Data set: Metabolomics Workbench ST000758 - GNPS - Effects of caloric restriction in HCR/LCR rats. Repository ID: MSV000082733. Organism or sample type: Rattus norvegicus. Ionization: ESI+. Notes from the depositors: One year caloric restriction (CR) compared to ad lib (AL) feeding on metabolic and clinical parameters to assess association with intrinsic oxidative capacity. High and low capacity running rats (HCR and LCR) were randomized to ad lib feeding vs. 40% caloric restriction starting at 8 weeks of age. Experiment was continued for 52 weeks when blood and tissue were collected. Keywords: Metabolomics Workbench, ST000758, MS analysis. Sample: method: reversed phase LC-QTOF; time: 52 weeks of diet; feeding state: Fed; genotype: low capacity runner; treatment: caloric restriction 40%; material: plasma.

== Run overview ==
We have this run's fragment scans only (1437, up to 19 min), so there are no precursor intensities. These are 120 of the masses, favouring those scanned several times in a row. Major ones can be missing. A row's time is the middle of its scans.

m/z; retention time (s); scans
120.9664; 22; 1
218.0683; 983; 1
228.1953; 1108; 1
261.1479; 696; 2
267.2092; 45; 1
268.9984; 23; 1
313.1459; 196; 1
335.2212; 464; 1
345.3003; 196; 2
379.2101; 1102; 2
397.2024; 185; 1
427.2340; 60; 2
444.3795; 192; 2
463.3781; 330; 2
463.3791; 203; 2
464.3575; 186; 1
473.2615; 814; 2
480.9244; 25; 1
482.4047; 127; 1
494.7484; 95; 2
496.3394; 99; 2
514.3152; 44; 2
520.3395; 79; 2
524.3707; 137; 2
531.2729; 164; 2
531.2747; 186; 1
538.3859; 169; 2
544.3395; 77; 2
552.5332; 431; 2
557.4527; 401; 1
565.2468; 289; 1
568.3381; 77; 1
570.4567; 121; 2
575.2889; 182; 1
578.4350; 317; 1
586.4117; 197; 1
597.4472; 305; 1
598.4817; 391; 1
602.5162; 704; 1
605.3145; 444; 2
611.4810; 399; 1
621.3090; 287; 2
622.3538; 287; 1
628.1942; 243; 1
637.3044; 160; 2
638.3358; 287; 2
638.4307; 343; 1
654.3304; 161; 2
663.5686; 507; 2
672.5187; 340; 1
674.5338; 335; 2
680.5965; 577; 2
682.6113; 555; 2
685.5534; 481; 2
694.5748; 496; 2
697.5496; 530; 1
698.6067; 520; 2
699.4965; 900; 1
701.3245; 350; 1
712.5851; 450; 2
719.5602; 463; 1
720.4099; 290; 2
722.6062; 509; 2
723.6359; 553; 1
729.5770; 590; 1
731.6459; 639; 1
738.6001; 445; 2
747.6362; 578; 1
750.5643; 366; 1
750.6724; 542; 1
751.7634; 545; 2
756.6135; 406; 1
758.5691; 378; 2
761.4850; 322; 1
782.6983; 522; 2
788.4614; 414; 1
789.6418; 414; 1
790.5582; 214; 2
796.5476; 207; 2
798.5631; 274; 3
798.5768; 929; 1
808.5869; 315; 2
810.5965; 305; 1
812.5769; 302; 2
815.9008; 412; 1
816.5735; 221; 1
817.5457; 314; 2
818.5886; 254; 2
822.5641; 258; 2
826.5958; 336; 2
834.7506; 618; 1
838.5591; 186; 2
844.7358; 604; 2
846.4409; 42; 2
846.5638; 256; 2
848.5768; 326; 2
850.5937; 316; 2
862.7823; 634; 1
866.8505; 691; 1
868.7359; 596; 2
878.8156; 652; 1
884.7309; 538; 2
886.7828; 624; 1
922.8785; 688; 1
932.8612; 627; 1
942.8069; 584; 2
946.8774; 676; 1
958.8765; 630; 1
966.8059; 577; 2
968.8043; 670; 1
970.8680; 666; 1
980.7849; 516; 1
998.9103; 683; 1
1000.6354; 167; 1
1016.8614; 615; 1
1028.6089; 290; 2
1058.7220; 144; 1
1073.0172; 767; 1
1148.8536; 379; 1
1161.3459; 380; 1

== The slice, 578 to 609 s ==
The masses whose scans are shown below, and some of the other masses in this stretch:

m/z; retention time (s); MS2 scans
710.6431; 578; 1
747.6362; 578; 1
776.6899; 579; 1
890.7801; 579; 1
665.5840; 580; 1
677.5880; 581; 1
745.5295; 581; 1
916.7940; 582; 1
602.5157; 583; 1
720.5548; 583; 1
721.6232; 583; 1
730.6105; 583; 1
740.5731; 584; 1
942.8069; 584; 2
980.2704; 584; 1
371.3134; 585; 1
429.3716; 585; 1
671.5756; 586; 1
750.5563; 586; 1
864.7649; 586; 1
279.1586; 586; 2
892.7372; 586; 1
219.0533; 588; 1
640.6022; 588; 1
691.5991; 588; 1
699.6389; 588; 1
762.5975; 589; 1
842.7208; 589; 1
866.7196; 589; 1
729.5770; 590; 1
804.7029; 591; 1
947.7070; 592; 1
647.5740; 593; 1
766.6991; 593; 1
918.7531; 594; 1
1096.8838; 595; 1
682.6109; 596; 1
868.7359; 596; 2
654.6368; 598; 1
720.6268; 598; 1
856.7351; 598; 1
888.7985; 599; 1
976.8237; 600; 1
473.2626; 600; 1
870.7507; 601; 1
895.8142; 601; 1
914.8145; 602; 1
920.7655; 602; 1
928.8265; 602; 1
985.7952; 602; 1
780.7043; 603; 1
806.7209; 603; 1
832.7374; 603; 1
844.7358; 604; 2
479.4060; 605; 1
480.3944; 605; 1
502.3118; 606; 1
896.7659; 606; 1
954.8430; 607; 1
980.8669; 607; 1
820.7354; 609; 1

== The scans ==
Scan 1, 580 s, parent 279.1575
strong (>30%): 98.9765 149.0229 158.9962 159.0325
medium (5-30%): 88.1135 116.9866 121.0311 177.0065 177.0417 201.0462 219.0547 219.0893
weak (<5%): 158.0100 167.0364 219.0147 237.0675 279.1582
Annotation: Likely calcium adduct ion: CaC10H27N2O4+. Confidence 0.73.

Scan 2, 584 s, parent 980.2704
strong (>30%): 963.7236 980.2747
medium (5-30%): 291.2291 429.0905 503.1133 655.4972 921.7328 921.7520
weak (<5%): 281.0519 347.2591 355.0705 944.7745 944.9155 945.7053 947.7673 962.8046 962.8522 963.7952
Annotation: Reads as siloxane background ion. A better scan would help confirm this. Confidence 0.92.

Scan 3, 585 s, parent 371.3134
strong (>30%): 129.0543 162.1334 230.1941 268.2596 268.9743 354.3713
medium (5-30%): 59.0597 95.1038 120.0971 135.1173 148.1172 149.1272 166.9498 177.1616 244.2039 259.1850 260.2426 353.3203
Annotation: Composition C22H43O4+; not identified further. A better scan would help confirm this.

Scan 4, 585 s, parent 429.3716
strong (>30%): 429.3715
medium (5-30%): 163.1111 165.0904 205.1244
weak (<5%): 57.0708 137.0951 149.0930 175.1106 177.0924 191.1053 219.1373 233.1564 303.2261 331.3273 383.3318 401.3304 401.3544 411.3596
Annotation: Composition C29H49O2+; not identified further. A better scan would help confirm this. Confidence 0.94.
Peak assignments:
429.3715 precursor
411.3596 C29H47O+ (H2O lost)
383.3318 C27H43O+ (C2H6O lost)
219.1373 C14H19O2+
191.1053 C12H15O2+
175.1106 C12H15O+
165.0904 C10H13O2+
163.1111 C11H15O+
137.0951 C9H13O+
57.0708 C4H9+

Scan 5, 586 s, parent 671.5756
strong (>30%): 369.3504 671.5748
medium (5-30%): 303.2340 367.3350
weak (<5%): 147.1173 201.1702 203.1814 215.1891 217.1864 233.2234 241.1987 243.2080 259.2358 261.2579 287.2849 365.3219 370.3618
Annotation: A weak lead: CE 20:5, C47H74O2, [M+H]+. Confidence 0.65.
Peak assignments:
671.5748 precursor
369.3504 C27H45+
367.3350 C27H43+
303.2340 C20H31O2+

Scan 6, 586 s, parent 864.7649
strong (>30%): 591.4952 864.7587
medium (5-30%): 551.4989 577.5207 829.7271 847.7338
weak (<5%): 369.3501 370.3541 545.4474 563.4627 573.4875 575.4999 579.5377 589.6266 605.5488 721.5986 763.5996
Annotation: Ion formula probably C53H102NO7+.
Peak assignments:
864.7587 precursor
847.7338 C53H99O7+ (NH3 lost)
829.7271 C53H97O6+ (H2O + NH3 lost)
591.4952 C37H67O5+
577.5207 C37H69O4+

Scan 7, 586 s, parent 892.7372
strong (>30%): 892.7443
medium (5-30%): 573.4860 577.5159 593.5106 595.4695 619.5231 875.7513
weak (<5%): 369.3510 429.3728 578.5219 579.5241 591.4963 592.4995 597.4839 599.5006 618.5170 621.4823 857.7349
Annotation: Composition C57H98NO6+; not identified further. Confidence 0.96.
Peak assignments:
892.7443 precursor
599.5006 C39H67O4+
597.4839 C39H65O4+
595.4695 C39H63O4+
593.5106 C37H69O5+
591.4963 C37H67O5+
577.5159 C37H69O4+
573.4860 C37H65O4+
429.3728 C29H49O2+
369.3510 C27H45+

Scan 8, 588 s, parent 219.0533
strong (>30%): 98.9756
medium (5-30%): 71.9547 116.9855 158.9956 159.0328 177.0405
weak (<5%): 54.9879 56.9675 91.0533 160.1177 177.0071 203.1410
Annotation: Reads as metal adduct ion. Confidence 0.60.

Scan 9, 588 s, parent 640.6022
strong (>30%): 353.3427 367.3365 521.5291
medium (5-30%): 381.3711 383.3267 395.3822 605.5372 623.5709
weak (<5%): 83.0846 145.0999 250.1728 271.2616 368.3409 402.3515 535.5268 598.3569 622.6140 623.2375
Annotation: Ion C43H78NO2+, likely [M+NH4]+ of C43H74O2; structure open. Confidence 0.93. Class: Steroids and steroid derivatives.
Peak assignments:
521.5291 C35H69O2+ (C8H9N lost)
381.3711 C25H49O2+
367.3365 C27H43+
353.3427 C23H45O2+

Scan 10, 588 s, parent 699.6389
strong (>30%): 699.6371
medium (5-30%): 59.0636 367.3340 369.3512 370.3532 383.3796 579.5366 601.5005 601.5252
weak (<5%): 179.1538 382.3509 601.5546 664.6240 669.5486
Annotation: Ion formula probably C45H83N2O3+. This ion alone may not settle the call. Confidence 0.70.
Peak assignments:
699.6371 precursor
664.6240 C45H80N2O+•
601.5546 C40H73O3+ (C5H10N2 lost)
579.5366 C40H69NO+•
369.3512 C27H45+
179.1538 C11H19N2+

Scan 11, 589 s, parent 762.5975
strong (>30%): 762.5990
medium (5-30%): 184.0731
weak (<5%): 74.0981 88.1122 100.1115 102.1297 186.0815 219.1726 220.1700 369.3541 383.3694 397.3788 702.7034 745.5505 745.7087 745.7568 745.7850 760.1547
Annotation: PC 34:0, C42H84NO8P, [M+H]+; phosphatidylcholine by its class-specific fragments.
Peak assignments:
762.5990 precursor
383.3694 C28H47+
369.3541 C27H45+
220.1700 C14H22NO+
184.0731 C5H15NO4P+
100.1115 C6H14N+
88.1122 C5H14N+

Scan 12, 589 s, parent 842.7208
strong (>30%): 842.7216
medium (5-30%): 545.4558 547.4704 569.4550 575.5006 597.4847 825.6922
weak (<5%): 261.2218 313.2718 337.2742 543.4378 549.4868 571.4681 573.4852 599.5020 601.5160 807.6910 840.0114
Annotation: Level 3: TG 50:5 | C53H92O6 | [M+NH4]+.
Peak assignments:
842.7216 precursor
825.6922 C53H93O6+ (NH3 lost)
807.6910 C53H91O5+ (H2O + NH3 lost)
601.5160 C39H69O4+
599.5020 C39H67O4+
597.4847 C39H65O4+
575.5006 C37H67O4+
573.4852 C37H65O4+
571.4681 C37H63O4+
569.4550 C37H61O4+
549.4868 C35H65O4+
547.4704 C35H63O4+
545.4558 C35H61O4+
543.4378 C35H59O4+
337.2742 C21H37O3+
261.2218 C18H29O+

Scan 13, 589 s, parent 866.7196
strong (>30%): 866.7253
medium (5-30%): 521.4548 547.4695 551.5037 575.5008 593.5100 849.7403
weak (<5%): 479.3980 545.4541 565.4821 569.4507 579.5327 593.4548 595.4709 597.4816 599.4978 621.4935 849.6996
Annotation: [M+NH4]+ of TG 52:7, C55H92O6 (rule-based lipid annotation). Only the total of carbons and double bonds is known.
Peak assignments:
866.7253 precursor
849.6996 C55H93O6+ (NH3 lost)
621.4935 C37H67NO6+•
595.4709 C39H63O4+
593.5100 C37H69O5+
593.4548 C39H61O4+
579.5327 C37H71O4+
575.5008 C37H67O4+
565.4821 C35H65O5+
551.5037 C35H67O4+
547.4695 C35H63O4+
545.4541 C35H61O4+
521.4548 C33H61O4+

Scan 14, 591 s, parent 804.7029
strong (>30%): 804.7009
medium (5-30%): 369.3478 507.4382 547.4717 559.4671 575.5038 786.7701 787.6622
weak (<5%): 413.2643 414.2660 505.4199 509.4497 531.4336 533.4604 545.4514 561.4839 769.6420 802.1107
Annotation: Composition C50H94NO6+; not identified further. A better scan would help confirm this.

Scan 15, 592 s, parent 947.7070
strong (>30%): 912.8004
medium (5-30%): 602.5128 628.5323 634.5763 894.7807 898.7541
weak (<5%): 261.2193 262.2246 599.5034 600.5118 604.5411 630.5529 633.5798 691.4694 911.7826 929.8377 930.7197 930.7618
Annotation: Ion formula probably C61H96NaO6+. This ion alone may not settle the call.

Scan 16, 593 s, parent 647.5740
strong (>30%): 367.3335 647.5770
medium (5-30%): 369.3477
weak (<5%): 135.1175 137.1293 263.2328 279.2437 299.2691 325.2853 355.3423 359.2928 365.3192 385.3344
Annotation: Ion C45H75O2+, likely [M+H]+ of C45H74O2; structure open. A better scan would help confirm this. Confidence 0.74.
Peak assignments:
647.5770 precursor
367.3335 C27H43+
365.3192 C27H41+
359.2928 C24H39O2+

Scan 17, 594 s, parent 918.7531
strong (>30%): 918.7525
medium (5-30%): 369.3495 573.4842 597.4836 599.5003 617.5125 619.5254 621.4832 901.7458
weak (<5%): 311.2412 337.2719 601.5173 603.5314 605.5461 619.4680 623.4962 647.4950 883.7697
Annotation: Composition C59H100NO6+; not identified further. Confidence 0.94. Class: Glycerolipids.
Peak assignments:
918.7525 precursor
901.7458 C59H99NO5+•
647.4950 C42H65NO4+•
621.4832 C41H65O4+
619.5254 C39H71O5+
619.4680 C41H63O4+
617.5125 C39H69O5+
605.5461 C39H73O4+
603.5314 C39H71O4+
601.5173 C39H69O4+
599.5003 C39H67O4+
597.4836 C39H65O4+
573.4842 C37H65O4+
369.3495 C27H45+
337.2719 C21H37O3+

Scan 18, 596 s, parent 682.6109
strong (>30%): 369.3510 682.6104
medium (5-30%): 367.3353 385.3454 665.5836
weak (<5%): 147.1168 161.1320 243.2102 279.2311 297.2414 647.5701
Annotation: Lipid CE 18:2;O (C45H76O3, [M+NH4]+); chains and positions are not fixed. Confidence 0.94.
Peak assignments:
682.6104 precursor
665.5836 C45H77O3+ (NH3 lost)
385.3454 C27H45O+
369.3510 C27H45+
367.3353 C27H43+
297.2414 C18H33O3+

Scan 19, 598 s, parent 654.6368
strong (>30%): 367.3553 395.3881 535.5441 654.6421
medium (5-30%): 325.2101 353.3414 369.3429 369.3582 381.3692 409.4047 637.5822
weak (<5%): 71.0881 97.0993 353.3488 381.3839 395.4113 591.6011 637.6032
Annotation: Ion formula probably C41H84NO4+. A better scan would help confirm this. Confidence 0.72.
Peak assignments:
654.6421 precursor
535.5441 C36H71O2+ (C5H13NO2 lost)
409.4047 C27H53O2+
395.3881 C26H51O2+
367.3553 C24H47O2+
353.3414 C23H45O2+

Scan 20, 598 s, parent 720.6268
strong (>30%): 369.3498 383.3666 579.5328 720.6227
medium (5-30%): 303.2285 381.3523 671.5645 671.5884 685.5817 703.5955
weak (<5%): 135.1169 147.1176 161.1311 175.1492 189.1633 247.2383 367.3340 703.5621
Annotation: Ion C48H82NO3+, likely [M+NH4]+ of C48H78O3; structure open. A better scan would help confirm this. Confidence 0.83.
Peak assignments:
720.6227 precursor
383.3666 C28H47+
381.3523 C28H45+
369.3498 C27H45+

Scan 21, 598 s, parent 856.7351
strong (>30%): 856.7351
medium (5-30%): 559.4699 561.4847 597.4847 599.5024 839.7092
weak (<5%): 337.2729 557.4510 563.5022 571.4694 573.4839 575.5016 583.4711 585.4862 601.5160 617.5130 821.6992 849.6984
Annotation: Level 3: TG 51:5 | C54H94O6 | [M+NH4]+.
Peak assignments:
856.7351 precursor
839.7092 C54H95O6+ (NH3 lost)
821.6992 C54H93O5+ (H2O + NH3 lost)
617.5130 C39H69O5+
601.5160 C39H69O4+
599.5024 C39H67O4+
597.4847 C39H65O4+
585.4862 C38H65O4+
583.4711 C38H63O4+
575.5016 C37H67O4+
573.4839 C37H65O4+
571.4694 C37H63O4+
563.5022 C36H67O4+
561.4847 C36H65O4+
559.4699 C36H63O4+
337.2729 C21H37O3+

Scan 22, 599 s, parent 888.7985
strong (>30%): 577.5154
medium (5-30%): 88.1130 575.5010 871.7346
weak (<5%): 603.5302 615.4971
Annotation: Ion C56H106NO6+, likely [M+NH4]+ of C56H102O6; structure open. Confidence 0.91.
Peak assignments:
577.5154 C37H69O4+
575.5010 C37H67O4+

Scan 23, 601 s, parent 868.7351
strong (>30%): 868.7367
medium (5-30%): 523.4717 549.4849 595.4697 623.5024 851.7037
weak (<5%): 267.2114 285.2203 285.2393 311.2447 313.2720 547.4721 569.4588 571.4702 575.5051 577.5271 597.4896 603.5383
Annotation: Composition C55H98NO6+; not identified further. Confidence 0.99. Class: Glycerolipids.
Peak assignments:
868.7367 precursor
623.5024 C41H67O4+
597.4896 C39H65O4+
595.4697 C39H63O4+
575.5051 C37H67O4+
571.4702 C37H63O4+
569.4588 C37H61O4+
549.4849 C35H65O4+
547.4721 C35H63O4+
523.4717 C33H63O4+
313.2720 C19H37O3+
285.2203 C20H29O+
267.2114 C20H27+

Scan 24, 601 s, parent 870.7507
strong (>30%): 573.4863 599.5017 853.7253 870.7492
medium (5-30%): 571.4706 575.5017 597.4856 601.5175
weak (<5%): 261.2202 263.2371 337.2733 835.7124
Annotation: triacylglycerol; TG 52:5; C55H96O6; [M+NH4]+. Only the total of carbons and double bonds is known.
Peak assignments:
870.7492 precursor
853.7253 C55H97O6+ (NH3 lost)
835.7124 C55H95O5+ (H2O + NH3 lost)
601.5175 C39H69O4+
599.5017 C39H67O4+
597.4856 C39H65O4+
575.5017 C37H67O4+
573.4863 C37H65O4+
571.4706 C37H63O4+

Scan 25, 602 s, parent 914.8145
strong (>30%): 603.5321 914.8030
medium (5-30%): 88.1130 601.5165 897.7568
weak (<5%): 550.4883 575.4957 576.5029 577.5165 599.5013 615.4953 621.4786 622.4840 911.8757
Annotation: Composition C58H108NO6+; not identified further. Confidence 0.99.
Peak assignments:
615.4953 C39H67O5+
603.5321 C39H71O4+
601.5165 C39H69O4+
599.5013 C39H67O4+
577.5165 C37H69O4+
576.5029 C36H66NO4+

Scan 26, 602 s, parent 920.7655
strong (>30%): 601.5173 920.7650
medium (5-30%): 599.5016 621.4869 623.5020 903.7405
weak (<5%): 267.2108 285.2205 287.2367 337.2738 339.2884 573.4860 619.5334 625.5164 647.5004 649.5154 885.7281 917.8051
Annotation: [M+NH4]+ of TG 56:8, C59H98O6 (rule-based lipid annotation). Sum composition; the individual chains are not resolved.
Peak assignments:
920.7650 precursor
903.7405 C59H99O6+ (NH3 lost)
885.7281 C59H97O5+ (H2O + NH3 lost)
649.5154 C43H69O4+
647.5004 C43H67O4+
625.5164 C41H69O4+
623.5020 C41H67O4+
621.4869 C41H65O4+
601.5173 C39H69O4+
599.5016 C39H67O4+
573.4860 C37H65O4+
339.2884 C21H39O3+
337.2738 C21H37O3+
287.2367 C20H31O+
285.2205 C20H29O+
267.2108 C20H27+

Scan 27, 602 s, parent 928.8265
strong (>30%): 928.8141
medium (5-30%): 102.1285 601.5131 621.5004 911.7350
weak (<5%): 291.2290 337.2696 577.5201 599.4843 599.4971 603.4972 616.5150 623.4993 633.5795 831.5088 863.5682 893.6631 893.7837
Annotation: Ion formula probably C59H110NO6+.

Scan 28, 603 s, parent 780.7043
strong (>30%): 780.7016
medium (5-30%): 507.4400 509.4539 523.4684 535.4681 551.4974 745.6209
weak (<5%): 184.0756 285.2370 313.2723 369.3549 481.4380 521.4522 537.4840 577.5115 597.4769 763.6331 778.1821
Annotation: triacylglycerol; TG 45:1; C48H90O6; [M+NH4]+. Sum composition; the individual chains are not resolved.
Peak assignments:
780.7016 precursor
537.4840 C34H65O4+
523.4684 C33H63O4+
509.4539 C32H61O4+
507.4400 C32H59O4+
313.2723 C19H37O3+

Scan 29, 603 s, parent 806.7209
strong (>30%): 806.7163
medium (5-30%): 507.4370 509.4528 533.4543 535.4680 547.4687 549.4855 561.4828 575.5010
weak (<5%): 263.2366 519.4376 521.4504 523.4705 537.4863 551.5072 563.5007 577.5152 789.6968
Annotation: [M+NH4]+ of TG 47:2, C50H92O6 (rule-based lipid annotation).
Peak assignments:
806.7163 precursor
789.6968 C50H93O6+ (NH3 lost)
577.5152 C37H69O4+
575.5010 C37H67O4+
563.5007 C36H67O4+
551.5072 C35H67O4+
549.4855 C35H65O4+
547.4687 C35H63O4+
537.4863 C34H65O4+
533.4543 C34H61O4+
523.4705 C33H63O4+
519.4376 C33H59O4+
509.4528 C32H61O4+
263.2366 C18H31O+

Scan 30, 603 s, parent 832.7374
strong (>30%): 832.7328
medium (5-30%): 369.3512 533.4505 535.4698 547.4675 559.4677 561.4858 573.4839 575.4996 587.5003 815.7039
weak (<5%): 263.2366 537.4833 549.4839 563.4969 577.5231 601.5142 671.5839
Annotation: Composition C52H98NO6+; not identified further. Confidence 1.00.
Peak assignments:
832.7328 precursor
587.5003 C38H67O4+
575.4996 C37H67O4+
573.4839 C37H65O4+
561.4858 C36H65O4+
549.4839 C35H65O4+
535.4698 C34H63O4+
369.3512 C27H45+

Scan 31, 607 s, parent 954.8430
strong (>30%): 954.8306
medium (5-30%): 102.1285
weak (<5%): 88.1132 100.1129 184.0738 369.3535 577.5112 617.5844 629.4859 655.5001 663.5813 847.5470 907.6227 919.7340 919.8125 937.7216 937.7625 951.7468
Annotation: Ion formula probably C61H112NO6+. Confidence 0.52.
Peak assignments:
919.8125 C61H107O5+ (H2O + NH3 lost)
617.5844 C41H77O3+
369.3535 C27H45+

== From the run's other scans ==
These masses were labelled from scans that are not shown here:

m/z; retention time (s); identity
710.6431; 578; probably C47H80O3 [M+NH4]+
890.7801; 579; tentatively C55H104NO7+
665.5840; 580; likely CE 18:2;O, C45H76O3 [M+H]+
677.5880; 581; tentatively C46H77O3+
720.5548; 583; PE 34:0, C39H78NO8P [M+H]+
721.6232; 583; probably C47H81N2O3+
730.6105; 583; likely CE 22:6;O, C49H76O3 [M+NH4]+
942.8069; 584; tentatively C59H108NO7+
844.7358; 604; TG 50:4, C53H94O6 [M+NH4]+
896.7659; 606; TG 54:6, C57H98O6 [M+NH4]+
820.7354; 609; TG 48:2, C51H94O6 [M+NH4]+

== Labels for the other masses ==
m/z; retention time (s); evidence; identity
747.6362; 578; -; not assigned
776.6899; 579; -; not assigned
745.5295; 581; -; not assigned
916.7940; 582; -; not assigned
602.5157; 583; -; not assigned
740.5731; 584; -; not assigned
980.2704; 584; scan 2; probably a siloxane background ion
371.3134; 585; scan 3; probably C22H43O4+
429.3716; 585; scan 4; probably C29H49O2+
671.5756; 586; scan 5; tentatively CE 20:5, C47H74O2 [M+H]+
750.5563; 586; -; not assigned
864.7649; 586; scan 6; tentatively C53H102NO7+
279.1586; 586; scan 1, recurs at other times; probably a calcium adduct ion (perhaps background, or a peak's tail)
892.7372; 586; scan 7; C57H98NO6+
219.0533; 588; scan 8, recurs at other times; probably a metal adduct ion (perhaps background, or a peak's tail)
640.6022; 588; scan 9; probably C43H74O2 [M+NH4]+
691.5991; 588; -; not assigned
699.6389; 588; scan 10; tentatively C45H83N2O3+
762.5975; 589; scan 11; PC 34:0, C42H84NO8P [M+H]+
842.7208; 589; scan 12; TG 50:5, C53H92O6 [M+NH4]+
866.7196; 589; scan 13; TG 52:7, C55H92O6 [M+NH4]+
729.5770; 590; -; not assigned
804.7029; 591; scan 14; probably C50H94NO6+
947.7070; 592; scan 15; tentatively C61H96NaO6+
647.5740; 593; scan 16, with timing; probably [M+H-H2O]+ of the molecule that gives 682.6109 (CE 18:2;O)
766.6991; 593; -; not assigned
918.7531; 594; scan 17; C59H100NO6+
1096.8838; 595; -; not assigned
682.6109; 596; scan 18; CE 18:2;O, C45H76O3 [M+NH4]+
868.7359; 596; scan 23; C55H98NO6+
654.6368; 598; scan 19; tentatively C41H84NO4+
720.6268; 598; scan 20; probably C48H78O3 [M+NH4]+
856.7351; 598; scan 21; TG 51:5, C54H94O6 [M+NH4]+
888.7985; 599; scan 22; probably C56H102O6 [M+NH4]+
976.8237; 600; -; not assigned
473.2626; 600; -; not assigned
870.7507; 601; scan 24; TG 52:5, C55H96O6 [M+NH4]+
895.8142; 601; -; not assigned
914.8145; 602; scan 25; C58H108NO6+
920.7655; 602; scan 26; TG 56:8, C59H98O6 [M+NH4]+
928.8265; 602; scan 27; tentatively C59H110NO6+
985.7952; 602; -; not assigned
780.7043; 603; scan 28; TG 45:1, C48H90O6 [M+NH4]+
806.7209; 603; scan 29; TG 47:2, C50H92O6 [M+NH4]+
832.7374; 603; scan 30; C52H98NO6+
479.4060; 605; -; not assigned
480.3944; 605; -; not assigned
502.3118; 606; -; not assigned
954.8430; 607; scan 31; tentatively C61H112NO6+
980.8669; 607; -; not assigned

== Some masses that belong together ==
- At 596 s, 2 masses probably come from one molecule, CE 18:2;O (C45H76O3): 682.6109 [M+NH4]+ and 647.5740 [M+H-H2O]+.